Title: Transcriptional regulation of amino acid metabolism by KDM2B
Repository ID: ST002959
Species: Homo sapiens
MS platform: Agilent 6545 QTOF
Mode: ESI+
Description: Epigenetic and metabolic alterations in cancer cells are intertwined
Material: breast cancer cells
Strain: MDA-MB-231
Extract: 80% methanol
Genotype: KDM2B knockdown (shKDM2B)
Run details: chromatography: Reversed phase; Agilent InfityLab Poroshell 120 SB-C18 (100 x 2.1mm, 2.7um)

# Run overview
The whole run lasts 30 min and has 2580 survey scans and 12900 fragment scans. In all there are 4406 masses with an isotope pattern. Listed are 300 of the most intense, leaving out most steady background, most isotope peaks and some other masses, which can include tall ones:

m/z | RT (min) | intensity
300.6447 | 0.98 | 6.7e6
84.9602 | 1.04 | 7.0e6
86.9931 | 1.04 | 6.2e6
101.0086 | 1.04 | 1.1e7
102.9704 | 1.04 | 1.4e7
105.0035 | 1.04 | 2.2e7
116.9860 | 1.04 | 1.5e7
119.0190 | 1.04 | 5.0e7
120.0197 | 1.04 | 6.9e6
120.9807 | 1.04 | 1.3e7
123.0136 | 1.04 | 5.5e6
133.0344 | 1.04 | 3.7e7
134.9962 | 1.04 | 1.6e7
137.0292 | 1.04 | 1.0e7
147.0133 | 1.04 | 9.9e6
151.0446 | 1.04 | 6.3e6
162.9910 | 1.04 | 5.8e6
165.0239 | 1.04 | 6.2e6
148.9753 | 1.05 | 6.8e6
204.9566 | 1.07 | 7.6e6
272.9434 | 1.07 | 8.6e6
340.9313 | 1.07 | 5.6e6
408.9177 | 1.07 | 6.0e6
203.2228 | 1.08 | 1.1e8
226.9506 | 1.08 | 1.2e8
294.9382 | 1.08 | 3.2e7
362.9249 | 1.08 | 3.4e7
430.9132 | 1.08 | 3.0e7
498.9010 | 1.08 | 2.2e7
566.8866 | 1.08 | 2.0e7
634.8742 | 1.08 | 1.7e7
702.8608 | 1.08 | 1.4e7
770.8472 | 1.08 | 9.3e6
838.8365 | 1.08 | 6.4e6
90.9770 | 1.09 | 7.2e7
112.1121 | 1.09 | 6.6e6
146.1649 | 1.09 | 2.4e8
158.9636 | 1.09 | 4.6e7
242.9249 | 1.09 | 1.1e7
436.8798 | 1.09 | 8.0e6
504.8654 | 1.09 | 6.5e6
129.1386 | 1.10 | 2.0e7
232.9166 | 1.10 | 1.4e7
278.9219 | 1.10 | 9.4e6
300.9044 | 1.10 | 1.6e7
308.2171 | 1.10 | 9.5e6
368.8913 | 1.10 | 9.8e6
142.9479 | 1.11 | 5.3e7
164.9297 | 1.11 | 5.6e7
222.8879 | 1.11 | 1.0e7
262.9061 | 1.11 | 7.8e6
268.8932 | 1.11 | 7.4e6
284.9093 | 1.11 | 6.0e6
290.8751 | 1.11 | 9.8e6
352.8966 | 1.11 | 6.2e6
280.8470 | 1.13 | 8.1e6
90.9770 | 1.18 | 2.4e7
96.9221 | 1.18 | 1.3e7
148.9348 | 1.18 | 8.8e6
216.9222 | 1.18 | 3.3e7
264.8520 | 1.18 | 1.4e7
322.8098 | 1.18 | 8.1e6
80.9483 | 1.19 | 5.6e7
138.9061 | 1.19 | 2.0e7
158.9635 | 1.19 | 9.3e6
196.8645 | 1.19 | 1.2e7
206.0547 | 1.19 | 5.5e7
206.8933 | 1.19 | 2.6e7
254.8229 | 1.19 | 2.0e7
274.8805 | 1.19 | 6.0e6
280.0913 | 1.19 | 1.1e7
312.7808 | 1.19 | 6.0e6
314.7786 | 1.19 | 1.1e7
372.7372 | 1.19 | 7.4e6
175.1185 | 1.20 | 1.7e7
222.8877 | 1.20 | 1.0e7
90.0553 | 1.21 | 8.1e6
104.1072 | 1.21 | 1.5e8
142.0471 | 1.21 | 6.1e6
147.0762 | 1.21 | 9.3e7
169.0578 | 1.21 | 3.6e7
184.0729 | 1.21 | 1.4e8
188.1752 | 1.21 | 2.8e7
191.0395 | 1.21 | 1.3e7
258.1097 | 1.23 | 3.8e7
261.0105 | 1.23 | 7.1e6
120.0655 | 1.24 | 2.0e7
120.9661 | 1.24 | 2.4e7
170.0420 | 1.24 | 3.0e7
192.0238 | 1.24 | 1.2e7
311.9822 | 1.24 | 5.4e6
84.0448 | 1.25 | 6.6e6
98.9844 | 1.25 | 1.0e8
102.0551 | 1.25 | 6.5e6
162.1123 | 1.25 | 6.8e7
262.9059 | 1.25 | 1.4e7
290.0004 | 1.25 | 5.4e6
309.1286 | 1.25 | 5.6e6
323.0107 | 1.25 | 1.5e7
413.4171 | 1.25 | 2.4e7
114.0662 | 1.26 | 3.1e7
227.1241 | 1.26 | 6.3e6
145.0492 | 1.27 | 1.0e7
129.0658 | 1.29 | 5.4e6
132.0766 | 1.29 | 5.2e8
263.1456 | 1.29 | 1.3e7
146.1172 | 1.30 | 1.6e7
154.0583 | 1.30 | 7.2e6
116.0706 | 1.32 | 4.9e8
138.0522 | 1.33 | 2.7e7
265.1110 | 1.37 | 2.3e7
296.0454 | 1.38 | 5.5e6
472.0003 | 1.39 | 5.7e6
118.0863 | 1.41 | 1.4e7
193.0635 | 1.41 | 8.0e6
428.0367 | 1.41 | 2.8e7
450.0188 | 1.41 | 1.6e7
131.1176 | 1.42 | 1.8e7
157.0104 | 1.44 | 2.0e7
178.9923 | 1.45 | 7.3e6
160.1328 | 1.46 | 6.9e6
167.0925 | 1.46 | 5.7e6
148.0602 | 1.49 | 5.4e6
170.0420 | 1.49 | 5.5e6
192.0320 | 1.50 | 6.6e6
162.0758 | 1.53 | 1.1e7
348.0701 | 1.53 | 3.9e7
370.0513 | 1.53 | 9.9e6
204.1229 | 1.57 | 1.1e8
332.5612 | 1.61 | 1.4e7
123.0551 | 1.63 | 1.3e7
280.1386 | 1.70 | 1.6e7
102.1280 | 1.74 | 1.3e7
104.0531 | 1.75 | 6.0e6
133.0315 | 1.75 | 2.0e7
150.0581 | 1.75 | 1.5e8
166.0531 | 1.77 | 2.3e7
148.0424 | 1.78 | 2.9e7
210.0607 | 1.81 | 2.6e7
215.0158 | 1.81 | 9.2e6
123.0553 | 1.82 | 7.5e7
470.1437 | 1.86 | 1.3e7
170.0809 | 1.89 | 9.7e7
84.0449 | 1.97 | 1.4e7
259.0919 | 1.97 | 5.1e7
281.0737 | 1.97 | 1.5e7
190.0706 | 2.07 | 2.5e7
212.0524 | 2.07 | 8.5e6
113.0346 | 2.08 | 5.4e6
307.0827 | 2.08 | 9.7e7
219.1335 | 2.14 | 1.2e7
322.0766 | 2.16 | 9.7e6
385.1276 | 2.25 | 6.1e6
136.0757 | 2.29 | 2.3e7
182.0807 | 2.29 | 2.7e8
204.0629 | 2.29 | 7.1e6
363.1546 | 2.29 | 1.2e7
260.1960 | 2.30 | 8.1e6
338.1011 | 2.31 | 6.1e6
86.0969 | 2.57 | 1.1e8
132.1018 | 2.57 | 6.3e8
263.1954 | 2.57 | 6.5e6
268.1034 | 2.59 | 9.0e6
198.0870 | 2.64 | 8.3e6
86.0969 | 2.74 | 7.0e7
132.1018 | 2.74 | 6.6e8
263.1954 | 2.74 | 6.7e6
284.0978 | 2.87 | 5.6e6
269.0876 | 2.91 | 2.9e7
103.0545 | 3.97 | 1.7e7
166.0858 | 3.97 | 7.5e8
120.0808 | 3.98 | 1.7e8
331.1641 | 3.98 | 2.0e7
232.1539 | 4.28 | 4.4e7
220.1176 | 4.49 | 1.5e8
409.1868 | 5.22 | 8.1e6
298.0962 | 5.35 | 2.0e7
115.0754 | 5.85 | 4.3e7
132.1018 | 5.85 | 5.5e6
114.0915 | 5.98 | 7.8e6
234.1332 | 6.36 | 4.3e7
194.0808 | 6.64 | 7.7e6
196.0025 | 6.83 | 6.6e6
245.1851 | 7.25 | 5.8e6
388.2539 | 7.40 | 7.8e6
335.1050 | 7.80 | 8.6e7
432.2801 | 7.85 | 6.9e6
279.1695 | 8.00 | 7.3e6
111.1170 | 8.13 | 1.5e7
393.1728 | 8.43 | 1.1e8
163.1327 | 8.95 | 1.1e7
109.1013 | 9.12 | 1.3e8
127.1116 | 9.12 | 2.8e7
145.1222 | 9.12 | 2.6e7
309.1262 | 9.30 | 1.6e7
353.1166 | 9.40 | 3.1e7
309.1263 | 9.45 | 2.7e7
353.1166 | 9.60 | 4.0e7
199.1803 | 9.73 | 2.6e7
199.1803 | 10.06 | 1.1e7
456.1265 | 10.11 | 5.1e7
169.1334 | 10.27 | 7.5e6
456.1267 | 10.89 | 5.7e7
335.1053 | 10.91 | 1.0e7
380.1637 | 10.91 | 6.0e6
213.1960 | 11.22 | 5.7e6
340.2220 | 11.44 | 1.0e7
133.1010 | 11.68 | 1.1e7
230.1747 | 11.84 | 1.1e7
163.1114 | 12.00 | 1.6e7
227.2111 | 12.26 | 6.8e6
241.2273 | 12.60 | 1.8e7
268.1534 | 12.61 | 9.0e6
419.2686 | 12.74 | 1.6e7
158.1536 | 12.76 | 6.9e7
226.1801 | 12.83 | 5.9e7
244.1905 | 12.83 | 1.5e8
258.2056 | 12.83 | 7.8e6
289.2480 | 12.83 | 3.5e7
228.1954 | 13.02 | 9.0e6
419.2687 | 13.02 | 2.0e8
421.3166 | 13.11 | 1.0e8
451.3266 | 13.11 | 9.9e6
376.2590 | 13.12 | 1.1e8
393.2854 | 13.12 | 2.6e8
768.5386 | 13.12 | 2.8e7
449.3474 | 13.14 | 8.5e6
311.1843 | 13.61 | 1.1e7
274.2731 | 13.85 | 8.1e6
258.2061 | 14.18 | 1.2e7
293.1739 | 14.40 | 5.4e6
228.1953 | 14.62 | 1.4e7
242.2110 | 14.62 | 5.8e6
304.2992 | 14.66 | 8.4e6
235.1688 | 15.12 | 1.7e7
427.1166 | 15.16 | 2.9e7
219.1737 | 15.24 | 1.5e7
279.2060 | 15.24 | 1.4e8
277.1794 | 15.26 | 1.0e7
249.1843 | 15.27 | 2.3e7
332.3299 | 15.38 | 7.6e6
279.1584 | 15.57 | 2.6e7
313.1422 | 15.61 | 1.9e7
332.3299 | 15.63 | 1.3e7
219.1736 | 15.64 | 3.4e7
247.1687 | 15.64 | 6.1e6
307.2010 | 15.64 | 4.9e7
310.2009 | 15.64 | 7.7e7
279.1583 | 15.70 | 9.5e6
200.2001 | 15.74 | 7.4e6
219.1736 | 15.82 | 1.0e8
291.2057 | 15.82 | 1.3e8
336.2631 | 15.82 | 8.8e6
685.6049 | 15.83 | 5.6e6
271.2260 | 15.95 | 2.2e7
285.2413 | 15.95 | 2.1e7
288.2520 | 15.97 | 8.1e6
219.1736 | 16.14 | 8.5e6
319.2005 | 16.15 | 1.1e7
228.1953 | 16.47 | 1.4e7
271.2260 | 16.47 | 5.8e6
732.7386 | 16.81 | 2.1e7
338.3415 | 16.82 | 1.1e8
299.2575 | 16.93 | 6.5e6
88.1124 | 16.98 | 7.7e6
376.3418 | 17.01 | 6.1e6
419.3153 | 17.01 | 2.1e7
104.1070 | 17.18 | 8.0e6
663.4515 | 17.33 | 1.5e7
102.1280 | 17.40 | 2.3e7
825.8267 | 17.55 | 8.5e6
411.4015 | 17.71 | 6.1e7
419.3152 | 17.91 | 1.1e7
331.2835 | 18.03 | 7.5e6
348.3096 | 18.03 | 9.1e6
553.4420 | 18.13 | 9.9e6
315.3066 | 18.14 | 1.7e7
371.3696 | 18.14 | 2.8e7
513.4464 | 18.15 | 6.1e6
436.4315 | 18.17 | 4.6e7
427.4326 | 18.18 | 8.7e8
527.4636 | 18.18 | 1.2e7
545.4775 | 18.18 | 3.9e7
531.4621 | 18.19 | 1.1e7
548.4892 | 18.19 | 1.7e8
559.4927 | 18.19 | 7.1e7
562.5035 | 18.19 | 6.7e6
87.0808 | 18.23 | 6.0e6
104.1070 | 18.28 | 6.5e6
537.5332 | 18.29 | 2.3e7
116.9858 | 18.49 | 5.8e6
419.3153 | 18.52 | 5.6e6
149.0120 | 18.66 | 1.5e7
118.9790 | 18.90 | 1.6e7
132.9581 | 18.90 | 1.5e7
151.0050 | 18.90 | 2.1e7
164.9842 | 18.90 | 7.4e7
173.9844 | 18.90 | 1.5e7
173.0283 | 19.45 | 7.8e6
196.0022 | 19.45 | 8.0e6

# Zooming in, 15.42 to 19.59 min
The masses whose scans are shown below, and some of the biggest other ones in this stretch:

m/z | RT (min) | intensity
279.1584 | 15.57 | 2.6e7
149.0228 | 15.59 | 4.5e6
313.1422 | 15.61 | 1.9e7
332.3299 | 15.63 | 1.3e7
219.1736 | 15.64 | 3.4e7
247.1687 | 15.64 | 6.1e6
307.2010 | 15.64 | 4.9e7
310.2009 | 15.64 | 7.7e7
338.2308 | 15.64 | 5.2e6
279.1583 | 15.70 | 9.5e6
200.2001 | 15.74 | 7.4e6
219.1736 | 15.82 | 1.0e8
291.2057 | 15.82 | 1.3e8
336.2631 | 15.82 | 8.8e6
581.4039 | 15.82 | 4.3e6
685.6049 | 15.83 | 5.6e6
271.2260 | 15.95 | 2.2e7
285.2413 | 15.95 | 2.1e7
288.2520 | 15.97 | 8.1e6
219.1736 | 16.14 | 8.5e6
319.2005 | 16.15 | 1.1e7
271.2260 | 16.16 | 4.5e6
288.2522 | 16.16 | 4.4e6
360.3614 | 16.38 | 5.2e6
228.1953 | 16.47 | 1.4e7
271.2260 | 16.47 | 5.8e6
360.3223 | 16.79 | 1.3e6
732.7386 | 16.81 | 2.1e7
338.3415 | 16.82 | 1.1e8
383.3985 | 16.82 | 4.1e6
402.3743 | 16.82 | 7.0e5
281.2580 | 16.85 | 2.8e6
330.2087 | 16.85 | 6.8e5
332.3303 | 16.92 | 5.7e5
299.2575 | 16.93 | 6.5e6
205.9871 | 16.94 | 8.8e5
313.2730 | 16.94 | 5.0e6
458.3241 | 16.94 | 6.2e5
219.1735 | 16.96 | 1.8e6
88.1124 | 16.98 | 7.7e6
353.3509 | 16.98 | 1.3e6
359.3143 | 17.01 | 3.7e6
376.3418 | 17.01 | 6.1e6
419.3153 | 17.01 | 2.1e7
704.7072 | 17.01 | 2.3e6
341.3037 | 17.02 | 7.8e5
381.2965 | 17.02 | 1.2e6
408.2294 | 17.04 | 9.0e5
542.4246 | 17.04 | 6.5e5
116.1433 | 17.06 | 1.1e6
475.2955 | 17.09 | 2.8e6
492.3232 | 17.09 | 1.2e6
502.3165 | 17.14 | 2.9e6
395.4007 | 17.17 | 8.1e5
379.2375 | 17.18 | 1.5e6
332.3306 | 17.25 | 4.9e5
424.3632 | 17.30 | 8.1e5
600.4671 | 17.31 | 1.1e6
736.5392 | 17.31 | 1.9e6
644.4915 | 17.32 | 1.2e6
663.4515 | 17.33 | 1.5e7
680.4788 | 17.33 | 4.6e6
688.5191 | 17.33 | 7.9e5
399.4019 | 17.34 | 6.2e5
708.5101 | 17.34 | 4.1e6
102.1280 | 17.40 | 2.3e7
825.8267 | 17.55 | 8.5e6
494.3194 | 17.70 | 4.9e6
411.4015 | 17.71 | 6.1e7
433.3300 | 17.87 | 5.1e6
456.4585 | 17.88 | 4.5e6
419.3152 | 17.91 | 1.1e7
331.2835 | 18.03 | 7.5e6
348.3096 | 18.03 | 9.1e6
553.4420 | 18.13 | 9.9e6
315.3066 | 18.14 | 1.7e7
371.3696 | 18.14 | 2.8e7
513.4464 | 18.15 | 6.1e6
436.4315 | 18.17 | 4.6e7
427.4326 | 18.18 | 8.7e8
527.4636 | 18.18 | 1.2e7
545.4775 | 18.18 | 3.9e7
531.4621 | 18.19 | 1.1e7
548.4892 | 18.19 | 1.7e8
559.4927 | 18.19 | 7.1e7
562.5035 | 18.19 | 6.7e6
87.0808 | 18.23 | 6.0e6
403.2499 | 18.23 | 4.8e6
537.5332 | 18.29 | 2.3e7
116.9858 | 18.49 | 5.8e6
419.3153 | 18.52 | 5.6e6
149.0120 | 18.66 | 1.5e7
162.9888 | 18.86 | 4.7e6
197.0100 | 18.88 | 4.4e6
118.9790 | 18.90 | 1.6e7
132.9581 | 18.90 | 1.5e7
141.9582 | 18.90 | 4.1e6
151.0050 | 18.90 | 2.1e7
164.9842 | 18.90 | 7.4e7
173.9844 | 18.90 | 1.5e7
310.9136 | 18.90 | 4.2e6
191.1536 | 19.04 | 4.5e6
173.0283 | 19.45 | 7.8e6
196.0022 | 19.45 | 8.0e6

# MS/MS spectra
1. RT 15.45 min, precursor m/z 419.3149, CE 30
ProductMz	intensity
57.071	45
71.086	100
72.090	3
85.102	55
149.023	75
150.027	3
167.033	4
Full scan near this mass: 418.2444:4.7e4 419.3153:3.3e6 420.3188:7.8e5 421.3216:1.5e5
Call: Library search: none. No formula scored well. Low-mass fragments fit 85.102 C6H13+, 71.086 C5H11+.

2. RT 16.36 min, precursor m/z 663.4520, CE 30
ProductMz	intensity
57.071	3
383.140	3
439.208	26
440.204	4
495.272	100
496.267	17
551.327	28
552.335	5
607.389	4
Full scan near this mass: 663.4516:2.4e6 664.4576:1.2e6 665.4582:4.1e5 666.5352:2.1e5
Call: Ion formula probably C42H64O4P+. This spectrum alone may not be enough to confirm it. Much of the strong signal is not assigned to this ion.

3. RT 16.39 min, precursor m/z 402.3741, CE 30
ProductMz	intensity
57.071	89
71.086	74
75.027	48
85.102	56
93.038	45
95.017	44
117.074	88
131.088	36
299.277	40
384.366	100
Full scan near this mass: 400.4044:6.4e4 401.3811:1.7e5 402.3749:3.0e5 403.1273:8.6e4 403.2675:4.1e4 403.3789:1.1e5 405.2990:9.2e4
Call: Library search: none. No formula scored well. Losses from the precursor: H2O to 384.366. Low-mass fragments fit 85.102 C6H13+, 71.086 C5H11+.

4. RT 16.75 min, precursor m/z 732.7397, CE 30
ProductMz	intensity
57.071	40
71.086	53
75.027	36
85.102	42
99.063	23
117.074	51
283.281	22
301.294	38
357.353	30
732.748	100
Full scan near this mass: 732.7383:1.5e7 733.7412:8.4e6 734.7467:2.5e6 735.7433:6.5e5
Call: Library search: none. Candidate ion formulas, none certain: C49H98NS+, score 0.18. Low-mass fragments fit 85.102 C6H13+, 71.086 C5H11+.

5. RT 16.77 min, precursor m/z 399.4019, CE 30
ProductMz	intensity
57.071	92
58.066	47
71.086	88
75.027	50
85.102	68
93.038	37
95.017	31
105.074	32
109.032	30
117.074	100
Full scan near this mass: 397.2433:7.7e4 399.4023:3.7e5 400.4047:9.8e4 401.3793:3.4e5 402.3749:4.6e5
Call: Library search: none. No formula scored well. Low-mass fragments fit 85.102 C6H13+, 71.086 C5H11+.

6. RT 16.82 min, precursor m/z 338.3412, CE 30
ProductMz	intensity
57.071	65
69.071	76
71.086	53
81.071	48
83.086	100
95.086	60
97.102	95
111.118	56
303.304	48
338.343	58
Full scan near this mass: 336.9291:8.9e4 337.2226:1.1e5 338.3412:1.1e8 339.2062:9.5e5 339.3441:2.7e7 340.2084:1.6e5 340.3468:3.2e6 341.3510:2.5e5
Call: C22H44NO+; most likely C22H43NO as [M+H]+. No structure assigned. (p = 0.95).
Annotated peaks:
- 57.071 C4H9+
- 69.071 C5H9+
- 71.086 C5H11+
- 81.071 C6H9+
- 83.086 C6H11+
- 95.086 C7H11+
- 97.102 C7H13+
- 111.118 C8H15+
- 338.343 C22H44NO+ (precursor)

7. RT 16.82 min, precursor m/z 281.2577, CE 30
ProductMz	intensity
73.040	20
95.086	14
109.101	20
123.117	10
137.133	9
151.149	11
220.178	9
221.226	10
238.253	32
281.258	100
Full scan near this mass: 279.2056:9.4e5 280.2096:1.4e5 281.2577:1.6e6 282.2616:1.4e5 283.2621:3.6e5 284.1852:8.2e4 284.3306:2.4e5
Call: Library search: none. Candidate ion formulas, none certain: C17H33N2O+, score 0.45. Losses from the precursor: HNCO to 238.253. Low-mass fragments fit 151.149 C11H19+, 137.133 C10H17+, 109.101 C8H13+, 95.086 C7H11+, 73.040 C2H5N2O+.

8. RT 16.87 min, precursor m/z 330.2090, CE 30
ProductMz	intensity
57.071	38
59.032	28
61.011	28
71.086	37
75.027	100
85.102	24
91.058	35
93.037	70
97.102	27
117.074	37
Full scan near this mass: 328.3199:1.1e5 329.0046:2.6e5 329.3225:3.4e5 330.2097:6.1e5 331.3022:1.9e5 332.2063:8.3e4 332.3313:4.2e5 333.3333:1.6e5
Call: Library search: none. No formula scored well. Low-mass fragments fit 97.102 C7H13+, 85.102 C6H13+, 71.086 C5H11+.

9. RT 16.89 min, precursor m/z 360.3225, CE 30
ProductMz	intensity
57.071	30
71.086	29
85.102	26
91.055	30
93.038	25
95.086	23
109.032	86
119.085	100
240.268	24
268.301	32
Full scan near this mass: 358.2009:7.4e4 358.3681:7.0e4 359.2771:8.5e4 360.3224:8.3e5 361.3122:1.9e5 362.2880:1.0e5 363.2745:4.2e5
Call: Elutes with scan 6, and together they fit one molecule, C22H43NO, as [M+H]+ there and [M+Na]+ here. A weak lead: FA 22:1 amide, C22H43NO, [M+Na]+. Another ion of the same compound would help confirm this. (p = 0.64).
Annotated peaks:
- 57.071 C4H9+
- 71.086 C5H11+
- 85.102 C6H13+
- 91.055 C7H7+
- 95.086 C7H11+
- 119.085 C9H11+
- 240.268 C16H34N+
- 268.301 C18H38N+

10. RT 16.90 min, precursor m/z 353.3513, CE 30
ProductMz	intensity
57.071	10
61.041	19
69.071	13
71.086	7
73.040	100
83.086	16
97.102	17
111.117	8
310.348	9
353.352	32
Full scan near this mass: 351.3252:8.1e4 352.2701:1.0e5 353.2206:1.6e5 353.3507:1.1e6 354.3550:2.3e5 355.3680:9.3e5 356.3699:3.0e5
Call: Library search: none. Candidate ion formulas, none certain: C22H45N2O+, score 0.84. If right, neutral C22H44N2O, [M+H]+. Assuming C22H45N2O+: fragment formulas: 310.348 C21H44N+, 111.117 C8H15+, 97.102 C7H13+, 83.086 C6H11+, 73.040 C2H5N2O+, 71.086 C5H11+, 69.071 C5H9+, 57.071 C4H9+.

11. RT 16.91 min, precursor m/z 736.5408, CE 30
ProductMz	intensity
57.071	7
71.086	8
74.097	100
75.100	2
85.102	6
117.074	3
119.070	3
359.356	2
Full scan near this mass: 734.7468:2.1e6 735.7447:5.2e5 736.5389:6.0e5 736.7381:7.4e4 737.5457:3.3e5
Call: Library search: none. No formula scored well. Low-mass fragments fit 85.102 C6H13+, 74.097 C4H12N+, 71.086 C5H11+.

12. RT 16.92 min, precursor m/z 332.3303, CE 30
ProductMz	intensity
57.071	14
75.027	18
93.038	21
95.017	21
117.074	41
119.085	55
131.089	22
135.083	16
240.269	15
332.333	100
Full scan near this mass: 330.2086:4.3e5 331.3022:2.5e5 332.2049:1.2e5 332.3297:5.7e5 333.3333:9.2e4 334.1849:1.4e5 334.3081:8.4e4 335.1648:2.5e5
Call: C23H42N+; most likely C23H42N as [M]+. No structure assigned.

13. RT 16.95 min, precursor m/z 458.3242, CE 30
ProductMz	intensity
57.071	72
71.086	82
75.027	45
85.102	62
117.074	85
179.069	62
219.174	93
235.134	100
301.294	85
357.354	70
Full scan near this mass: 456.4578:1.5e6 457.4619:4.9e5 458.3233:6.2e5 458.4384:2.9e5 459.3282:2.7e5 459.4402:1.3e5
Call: Ion formula probably C28H44NO4+.

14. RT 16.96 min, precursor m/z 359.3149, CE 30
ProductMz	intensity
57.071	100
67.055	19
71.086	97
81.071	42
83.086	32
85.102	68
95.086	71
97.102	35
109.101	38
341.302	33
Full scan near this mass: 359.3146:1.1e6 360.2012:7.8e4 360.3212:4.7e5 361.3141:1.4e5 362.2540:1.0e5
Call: Lipid MG 18:0 (C21H42O4, [M+H]+), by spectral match.
Annotated peaks:
- 57.071 C4H9+
- 67.055 C5H7+
- 71.086 C5H11+
- 81.071 C6H9+
- 83.086 C6H11+
- 85.102 C6H13+
- 95.086 C7H11+
- 97.102 C7H13+
- 109.101 C8H13+

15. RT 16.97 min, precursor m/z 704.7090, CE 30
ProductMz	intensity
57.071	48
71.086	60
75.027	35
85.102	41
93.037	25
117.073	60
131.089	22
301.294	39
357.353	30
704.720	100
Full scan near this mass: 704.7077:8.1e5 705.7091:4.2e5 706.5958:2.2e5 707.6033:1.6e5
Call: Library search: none. No formula scored well. Low-mass fragments fit 85.102 C6H13+, 71.086 C5H11+.

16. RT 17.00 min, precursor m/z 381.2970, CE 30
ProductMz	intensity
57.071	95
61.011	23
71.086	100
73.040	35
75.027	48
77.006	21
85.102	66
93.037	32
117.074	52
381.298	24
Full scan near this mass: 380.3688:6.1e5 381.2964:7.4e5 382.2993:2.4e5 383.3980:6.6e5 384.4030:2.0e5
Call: Elutes with scan 14, and together they fit one molecule, C21H42O4, as [M+H]+ there and [M+Na]+ here. The ion is then C21H42NaO4+.

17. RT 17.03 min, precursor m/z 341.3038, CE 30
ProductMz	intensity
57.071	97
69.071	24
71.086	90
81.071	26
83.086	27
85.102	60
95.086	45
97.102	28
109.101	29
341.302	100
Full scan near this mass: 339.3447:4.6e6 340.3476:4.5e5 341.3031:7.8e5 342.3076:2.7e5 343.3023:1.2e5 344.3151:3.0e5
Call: Comes out with scan 14, and together they fit one molecule, C21H42O4, as [M+H]+ there and [M+H-H2O]+ here. From this scan alone: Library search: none. No formula scored well. Low-mass fragments fit 109.101 C8H13+, 97.102 C7H13+, 95.086 C7H11+, 85.102 C6H13+, 83.086 C6H11+, 81.071 C6H9+, 71.086 C5H11+.

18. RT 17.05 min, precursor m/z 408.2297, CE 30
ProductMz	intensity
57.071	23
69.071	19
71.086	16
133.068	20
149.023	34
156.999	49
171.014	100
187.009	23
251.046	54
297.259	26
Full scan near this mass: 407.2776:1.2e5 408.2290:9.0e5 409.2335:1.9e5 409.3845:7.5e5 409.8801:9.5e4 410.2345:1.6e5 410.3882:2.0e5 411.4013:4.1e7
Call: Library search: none. No formula scored well.

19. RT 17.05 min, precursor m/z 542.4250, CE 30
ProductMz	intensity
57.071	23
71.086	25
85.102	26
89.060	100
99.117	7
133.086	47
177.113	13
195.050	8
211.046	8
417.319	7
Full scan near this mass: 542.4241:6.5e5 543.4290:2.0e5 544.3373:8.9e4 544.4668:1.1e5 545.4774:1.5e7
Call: [M+NH4]+ of C27H56O9; a weak lead is CCCCCCCCCCCOCCOCCOCCOCCOCCOCCOCCOCCO or something close to it. (p = 0.58).
Annotated peaks:
- 57.071 C4H9+
- 71.086 C5H11+
- 85.102 C6H13+
- 89.060 C4H9O2+
- 99.117 C7H15+
- 133.086 C6H13O3+
- 177.113 C8H17O4+
- 195.050 C6H11O7+
- 211.046 C6H11O8+

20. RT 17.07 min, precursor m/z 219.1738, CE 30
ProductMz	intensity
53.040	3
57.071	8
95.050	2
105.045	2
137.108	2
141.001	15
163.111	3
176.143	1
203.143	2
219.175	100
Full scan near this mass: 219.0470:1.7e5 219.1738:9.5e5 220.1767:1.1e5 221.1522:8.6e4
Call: Ion formula probably C15H23O+. (p = 0.66).
Annotated peaks:
- 53.040 C4H5+
- 57.071 C4H9+
- 95.050 C6H7O+
- 163.111 C11H15O+
- 203.143 C14H19O+
- 219.175 C15H23O+ (precursor)
Chance of each structure for C15H22O [M+H]+:
- 3,5-Di-tert-butylbenzaldehyde, CC(C)(C)c1cc(C=O)cc(C(C)(C)C)c1: 17%
- C=C1C=C(C(C)(C)C)C(=O)C(C(C)(C)C)=C1: 9%
- something else: 74%

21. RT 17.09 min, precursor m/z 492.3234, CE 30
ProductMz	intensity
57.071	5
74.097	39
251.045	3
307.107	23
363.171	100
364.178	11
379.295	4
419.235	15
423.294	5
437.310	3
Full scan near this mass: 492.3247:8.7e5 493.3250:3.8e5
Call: Ion formula probably C28H47NO4P+.

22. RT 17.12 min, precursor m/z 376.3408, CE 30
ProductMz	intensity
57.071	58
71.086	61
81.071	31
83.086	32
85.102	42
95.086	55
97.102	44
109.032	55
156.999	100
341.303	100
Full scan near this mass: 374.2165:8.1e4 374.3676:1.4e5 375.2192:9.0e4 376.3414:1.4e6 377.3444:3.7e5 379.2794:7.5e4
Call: Appears at about the same time as scan 14, and the two masses fit one molecule, C21H42O4, as [M+H]+ there and [M+NH4]+ here. That would make the ion C21H46NO4+.
Annotated peaks:
- 57.071 C4H9+
- 71.086 C5H11+
- 81.071 C6H9+
- 83.086 C6H11+
- 85.102 C6H13+
- 95.086 C7H11+
- 97.102 C7H13+

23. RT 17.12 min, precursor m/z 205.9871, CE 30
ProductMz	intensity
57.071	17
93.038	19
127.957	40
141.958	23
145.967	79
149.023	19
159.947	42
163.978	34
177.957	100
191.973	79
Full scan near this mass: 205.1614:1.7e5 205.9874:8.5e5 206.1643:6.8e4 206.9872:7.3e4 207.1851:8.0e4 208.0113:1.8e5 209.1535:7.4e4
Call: Likely inorganic or metal-containing ion. (p = 0.80)

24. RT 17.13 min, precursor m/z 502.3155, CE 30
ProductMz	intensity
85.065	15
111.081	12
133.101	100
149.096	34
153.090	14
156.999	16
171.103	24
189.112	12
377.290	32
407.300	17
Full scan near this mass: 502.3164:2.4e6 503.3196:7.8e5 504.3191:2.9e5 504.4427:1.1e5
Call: [M+NH4]+ of C29H40O6, probably CCCc1ccc(C2OC(C(O)CO)C3OC(c4ccc(CCC)cc4)OC(CCC)C3O2)cc1. (p = 0.76). Class: Benzene and substituted derivatives.
Annotated peaks:
- 85.065 C5H9O+
- 111.081 C7H11O+
- 133.101 C10H13+
- 149.096 C10H13O+
- 171.103 C9H15O3+
- 189.112 C9H17O4+
Chance of each structure for C29H40O6 [M+NH4]+:
- CCCc1ccc(C2OC(C(O)CO)C3OC(c4ccc(CCC)cc4)OC(CCC)C3O2)cc1: 76%
- something else: 24%

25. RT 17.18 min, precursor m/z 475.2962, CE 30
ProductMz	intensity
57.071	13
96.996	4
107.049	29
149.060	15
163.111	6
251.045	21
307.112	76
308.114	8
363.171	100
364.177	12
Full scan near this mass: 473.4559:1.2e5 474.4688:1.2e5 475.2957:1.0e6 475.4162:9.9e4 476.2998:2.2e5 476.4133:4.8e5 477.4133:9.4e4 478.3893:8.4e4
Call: C28H44O4P+; most likely C28H43O4P as [M+H]+. No structure assigned.

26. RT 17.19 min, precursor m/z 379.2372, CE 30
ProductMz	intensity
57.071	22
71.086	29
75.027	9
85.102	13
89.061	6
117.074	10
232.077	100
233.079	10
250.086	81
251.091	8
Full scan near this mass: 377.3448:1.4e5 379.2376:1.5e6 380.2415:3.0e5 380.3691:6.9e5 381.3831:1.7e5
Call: [M+NH4]+ of C24H27NO2, probably Octocrylene, CCCCC(CC)COC(=O)C(C#N)=C(c1ccccc1)c1ccccc1. (p = 0.71).
Annotated peaks:
- 57.071 C4H9+ from *CCCC
- 71.086 C5H11+
- 85.102 C6H13+
- 250.086 C16H12NO2+ from *OC(=O)C(C#N)=C(c1ccccc1)c1ccccc1
Chance of each structure for C24H27NO2 [M+NH4]+:
- Octocrylene, CCCCC(CC)COC(=O)C(C#N)=C(c1ccccc1)c1ccccc1: 71%
- octan-2-yl 2-cyano-3,3-diphenylprop-2-enoate, CCCCCCC(C)OC(=O)C(C#N)=C(c1ccccc1)c1ccccc1: 11%
- something else: 18%

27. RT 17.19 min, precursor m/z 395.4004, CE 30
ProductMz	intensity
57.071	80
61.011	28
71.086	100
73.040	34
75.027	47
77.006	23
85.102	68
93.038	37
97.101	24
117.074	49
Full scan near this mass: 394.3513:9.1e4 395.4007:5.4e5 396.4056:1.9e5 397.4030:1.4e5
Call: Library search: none. No formula scored well. Low-mass fragments fit 97.101 C7H13+, 85.102 C6H13+, 73.040 C2H5N2O+, 71.086 C5H11+.

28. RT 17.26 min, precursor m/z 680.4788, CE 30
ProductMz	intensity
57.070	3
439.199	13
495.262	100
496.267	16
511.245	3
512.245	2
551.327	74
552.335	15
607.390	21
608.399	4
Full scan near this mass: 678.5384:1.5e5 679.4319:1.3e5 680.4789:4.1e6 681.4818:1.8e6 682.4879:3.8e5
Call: Ion formula probably C42H67NO4P+. This scan alone may not settle the call.

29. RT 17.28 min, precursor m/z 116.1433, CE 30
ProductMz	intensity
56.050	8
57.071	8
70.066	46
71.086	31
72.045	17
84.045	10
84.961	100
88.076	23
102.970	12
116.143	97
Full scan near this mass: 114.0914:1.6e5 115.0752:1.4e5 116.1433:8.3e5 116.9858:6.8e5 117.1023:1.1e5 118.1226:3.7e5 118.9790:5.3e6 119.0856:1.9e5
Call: Ion formula probably C7H18N+. This spectrum alone may not be enough to confirm it. Much of the strong signal is not assigned to this ion.

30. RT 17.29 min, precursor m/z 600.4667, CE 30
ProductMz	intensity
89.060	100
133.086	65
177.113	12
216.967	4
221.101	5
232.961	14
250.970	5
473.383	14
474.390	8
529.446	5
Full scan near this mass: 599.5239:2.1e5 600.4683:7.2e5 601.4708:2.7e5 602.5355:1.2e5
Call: [M+NH4]+ of C30H62O10; probably Polidocanol, CCCCCCCCCCCCOCCOCCOCCOCCOCCOCCOCCOCCOCCO or a near isomer. (p = 0.83).
Annotated peaks:
- 89.060 C4H9O2+
- 133.086 C6H13O3+
- 177.113 C8H17O4+

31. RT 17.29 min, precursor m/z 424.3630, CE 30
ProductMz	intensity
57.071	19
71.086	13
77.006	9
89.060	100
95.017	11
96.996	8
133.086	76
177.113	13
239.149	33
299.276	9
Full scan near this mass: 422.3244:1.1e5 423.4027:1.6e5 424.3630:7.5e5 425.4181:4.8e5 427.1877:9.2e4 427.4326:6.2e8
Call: [M+NH4]+ of C22H46O6; a weak lead is Laureth-5, CCCCCCCCCCCCOCCOCCOCCOCCOCCO or something close to it. (p = 0.65).
Annotated peaks:
- 57.071 C4H9+
- 71.086 C5H11+
- 239.149 C10H23O6+

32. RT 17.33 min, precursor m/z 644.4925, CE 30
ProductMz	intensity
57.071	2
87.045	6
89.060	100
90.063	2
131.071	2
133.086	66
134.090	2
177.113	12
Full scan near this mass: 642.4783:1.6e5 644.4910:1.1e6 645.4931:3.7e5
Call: C32H70NO11+; most likely C32H66O11 as [M+NH4]+. No structure assigned. (p = 0.88).
Annotated peaks:
- 87.045 C4H7O2+
- 89.060 C4H9O2+
- 133.086 C6H13O3+
- 177.113 C8H17O4+
Chance of each structure for C32H66O11 [M+NH4]+:
- CCCCCCCCCCCCOCCOCCOCCOCCOCCOCCOCCOCCOCCOCCO: 37%
- CC(C)CC(C)CC(CC(C)C)OCCOCCOCCOCCOCCOCCOCCOCCOCCOCCO: 6%
- CCCCCCCCCCC(C)OCCOCCOCCOCCOCCOCCOCCOCCOCCOCCO (in silico): 4%
- something else: 53%

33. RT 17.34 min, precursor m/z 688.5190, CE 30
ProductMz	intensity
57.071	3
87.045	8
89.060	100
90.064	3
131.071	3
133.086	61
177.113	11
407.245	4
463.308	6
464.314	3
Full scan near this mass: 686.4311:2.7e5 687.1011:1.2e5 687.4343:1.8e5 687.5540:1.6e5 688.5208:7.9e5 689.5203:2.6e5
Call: C34H74NO12+; most likely C34H70O12 as [M+NH4]+. No structure assigned. (p = 0.85).
Annotated peaks:
- 87.045 C4H7O2+
- 89.060 C4H9O2+
- 133.086 C6H13O3+
- 177.113 C8H17O4+
Chance of each structure for C34H70O12 [M+NH4]+:
- CCCCCCCCCCCCOCCOCCOCCOCCOCCOCCOCCOCCOCCOCCOCCO: 36%
- CCCCCCCCCCC(C)OCCOCCOCCOCCOCCOCCOCCOCCOCCOCCOCCO (in silico): 4%
- something else: 60%

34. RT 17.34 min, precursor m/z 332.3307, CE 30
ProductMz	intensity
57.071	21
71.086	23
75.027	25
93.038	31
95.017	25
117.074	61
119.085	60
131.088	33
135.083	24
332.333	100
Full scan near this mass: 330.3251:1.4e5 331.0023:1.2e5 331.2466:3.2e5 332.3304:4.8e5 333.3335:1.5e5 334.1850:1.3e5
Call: C23H42N+; most likely C23H42N as [M]+. No structure assigned. Much of the strong signal is not assigned to this ion.

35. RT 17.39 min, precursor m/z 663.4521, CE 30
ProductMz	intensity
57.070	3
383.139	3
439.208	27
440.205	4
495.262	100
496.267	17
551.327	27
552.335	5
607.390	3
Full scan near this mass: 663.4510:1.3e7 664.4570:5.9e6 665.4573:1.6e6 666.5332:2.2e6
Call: Ion formula probably C42H64O4P+. Another ion of the same compound would help confirm this.

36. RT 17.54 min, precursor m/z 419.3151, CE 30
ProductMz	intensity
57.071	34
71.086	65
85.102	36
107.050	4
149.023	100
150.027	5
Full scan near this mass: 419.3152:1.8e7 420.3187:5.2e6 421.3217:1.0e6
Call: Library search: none. No formula scored well. Low-mass fragments fit 85.102 C6H13+, 71.086 C5H11+.

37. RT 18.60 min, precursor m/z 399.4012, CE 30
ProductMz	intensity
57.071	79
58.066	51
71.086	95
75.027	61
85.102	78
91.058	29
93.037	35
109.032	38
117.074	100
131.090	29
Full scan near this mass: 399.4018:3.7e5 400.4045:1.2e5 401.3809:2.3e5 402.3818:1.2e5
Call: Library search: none. No formula scored well. Low-mass fragments fit 85.102 C6H13+, 71.086 C5H11+.

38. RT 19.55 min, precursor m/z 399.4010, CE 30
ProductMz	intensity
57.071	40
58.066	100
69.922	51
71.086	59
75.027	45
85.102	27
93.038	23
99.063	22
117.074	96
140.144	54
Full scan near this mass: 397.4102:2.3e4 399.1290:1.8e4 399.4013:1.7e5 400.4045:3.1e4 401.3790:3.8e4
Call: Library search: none. No formula scored well. Low-mass fragments fit 140.144 C9H18N+, 85.102 C6H13+, 71.086 C5H11+.

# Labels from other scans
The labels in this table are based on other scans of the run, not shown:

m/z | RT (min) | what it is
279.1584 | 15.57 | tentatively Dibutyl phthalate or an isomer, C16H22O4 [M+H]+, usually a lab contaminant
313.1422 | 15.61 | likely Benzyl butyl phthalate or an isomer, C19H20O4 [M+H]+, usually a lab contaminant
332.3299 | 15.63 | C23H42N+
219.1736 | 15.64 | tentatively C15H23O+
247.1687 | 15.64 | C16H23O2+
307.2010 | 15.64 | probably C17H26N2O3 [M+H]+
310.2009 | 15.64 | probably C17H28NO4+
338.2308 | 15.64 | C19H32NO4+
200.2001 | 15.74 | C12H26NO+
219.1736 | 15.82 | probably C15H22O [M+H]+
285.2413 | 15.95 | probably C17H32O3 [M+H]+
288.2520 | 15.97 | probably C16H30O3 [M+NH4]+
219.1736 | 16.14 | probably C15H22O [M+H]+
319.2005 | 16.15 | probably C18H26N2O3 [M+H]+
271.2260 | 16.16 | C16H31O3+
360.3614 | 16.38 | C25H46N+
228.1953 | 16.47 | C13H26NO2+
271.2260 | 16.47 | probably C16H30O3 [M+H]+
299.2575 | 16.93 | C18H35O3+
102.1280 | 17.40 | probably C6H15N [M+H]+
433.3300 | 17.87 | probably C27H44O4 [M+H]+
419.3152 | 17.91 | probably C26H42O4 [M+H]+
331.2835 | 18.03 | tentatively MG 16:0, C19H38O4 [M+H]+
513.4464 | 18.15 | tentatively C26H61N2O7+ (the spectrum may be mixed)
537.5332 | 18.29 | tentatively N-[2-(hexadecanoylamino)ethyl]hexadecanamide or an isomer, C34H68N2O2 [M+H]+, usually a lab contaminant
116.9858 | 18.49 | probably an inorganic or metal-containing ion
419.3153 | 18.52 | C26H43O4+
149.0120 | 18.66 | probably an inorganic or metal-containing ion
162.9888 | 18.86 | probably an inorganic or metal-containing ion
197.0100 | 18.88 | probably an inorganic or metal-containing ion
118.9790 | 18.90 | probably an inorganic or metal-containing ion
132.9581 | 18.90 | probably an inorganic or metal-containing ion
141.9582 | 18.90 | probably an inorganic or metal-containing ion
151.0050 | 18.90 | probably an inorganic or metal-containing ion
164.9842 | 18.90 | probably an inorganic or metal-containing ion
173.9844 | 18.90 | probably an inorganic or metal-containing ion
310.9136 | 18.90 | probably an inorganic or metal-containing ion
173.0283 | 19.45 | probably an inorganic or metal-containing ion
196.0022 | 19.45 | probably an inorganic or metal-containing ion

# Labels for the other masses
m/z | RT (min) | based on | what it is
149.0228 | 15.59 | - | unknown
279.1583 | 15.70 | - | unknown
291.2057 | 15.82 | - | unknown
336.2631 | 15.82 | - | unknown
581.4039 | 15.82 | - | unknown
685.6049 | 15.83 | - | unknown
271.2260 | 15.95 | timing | probably [M+H]+ of the molecule that gives 288.2520 (C16H30O3)
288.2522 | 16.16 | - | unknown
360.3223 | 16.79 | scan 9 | tentatively FA 22:1 amide, C22H43NO [M+Na]+, usually a lab contaminant
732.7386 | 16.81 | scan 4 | unknown
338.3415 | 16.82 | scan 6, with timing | probably [M+H]+ of the molecule that gives 360.3223 (tentatively FA 22:1 amide), usually a lab contaminant
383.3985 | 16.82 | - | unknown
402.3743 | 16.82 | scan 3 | unknown
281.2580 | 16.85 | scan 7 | unknown
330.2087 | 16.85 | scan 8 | unknown
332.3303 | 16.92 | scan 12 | probably C23H42N [M]+
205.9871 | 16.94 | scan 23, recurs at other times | probably an inorganic or metal-containing ion (perhaps background, or a peak's tail)
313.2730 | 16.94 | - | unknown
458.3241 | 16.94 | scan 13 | tentatively C28H44NO4+
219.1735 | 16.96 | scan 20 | tentatively C15H23O+
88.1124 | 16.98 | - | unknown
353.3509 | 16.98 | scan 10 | unknown
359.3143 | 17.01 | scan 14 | putatively MG 18:0, C21H42O4 [M+H]+
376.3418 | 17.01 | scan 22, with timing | probably [M+NH4]+ of the molecule that gives 359.3143 (putatively MG 18:0)
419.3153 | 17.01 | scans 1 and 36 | unknown
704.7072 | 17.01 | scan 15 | unknown
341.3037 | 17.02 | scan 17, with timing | probably [M+H-H2O]+ of the molecule that gives 359.3143 (putatively MG 18:0)
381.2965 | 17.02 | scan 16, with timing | probably [M+Na]+ of the molecule that gives 359.3143 (putatively MG 18:0)
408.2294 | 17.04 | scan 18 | unknown
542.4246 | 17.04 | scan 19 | tentatively CCCCCCCCCCCOCCOCCOCCOCCOCCOCCOCCOCCO or an isomer, C27H56O9 [M+NH4]+, usually a lab contaminant
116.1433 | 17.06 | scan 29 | tentatively C7H18N+ (the spectrum may be mixed)
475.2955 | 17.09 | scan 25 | probably C28H43O4P [M+H]+
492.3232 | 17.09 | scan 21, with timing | probably [M+NH4]+ of the molecule that gives 475.2955 (C28H43O4P)
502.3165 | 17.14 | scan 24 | likely CCCc1ccc(C2OC(C(O)CO)C3OC(c4ccc(CCC)cc4)OC(CCC)C3O2)cc1, C29H40O6 [M+NH4]+
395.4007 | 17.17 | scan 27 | unknown
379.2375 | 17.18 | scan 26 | likely Octocrylene, C24H27NO2 [M+NH4]+, usually a lab contaminant
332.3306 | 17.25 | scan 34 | probably C23H42N [M]+ (the spectrum may be mixed)
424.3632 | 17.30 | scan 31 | tentatively Laureth-5 or an isomer, C22H46O6 [M+NH4]+, usually a lab contaminant
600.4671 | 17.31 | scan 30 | likely Polidocanol or an isomer, C30H62O10 [M+NH4]+, usually a lab contaminant
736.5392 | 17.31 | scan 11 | unknown
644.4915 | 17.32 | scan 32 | probably C32H66O11 [M+NH4]+
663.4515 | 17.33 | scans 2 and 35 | tentatively C42H64O4P+ (the spectrum may be mixed)
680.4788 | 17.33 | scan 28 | tentatively C42H67NO4P+
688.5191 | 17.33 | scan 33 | probably C34H70O12 [M+NH4]+
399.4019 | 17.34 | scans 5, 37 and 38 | unknown
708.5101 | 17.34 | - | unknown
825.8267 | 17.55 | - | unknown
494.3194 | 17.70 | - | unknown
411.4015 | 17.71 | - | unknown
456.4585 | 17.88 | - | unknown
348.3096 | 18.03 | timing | probably [M+NH4]+ of the molecule that gives 331.2835 (tentatively MG 16:0)
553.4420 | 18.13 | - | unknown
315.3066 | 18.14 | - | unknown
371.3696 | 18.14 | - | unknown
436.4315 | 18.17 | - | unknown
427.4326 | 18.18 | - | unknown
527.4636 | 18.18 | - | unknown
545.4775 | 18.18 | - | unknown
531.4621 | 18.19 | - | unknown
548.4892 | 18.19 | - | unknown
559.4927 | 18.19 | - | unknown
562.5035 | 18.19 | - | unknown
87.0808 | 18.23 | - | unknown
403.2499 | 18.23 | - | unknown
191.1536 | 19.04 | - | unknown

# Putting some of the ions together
- At 15.97 min, 2 masses probably come from one molecule, C16H30O3: 288.2520 [M+NH4]+ and 271.2260 [M+H]+.
- At 16.79 min, 2 masses probably come from one molecule, tentatively FA 22:1 amide (C22H43NO), usually a lab contaminant: 360.3223 [M+Na]+ and 338.3415 [M+H]+.
- At 17.01 min, 4 masses probably come from one molecule, putatively MG 18:0 (C21H42O4): 359.3143 [M+H]+, 381.2965 [M+Na]+, 376.3418 [M+NH4]+ and 341.3037 [M+H-H2O]+.
- At 17.09 min, 2 masses probably come from one molecule, C28H43O4P: 475.2955 [M+H]+ and 492.3232 [M+NH4]+.
- At 18.03 min, 2 masses probably come from one molecule, tentatively MG 16:0 (C19H38O4): 331.2835 [M+H]+ and 348.3096 [M+NH4]+.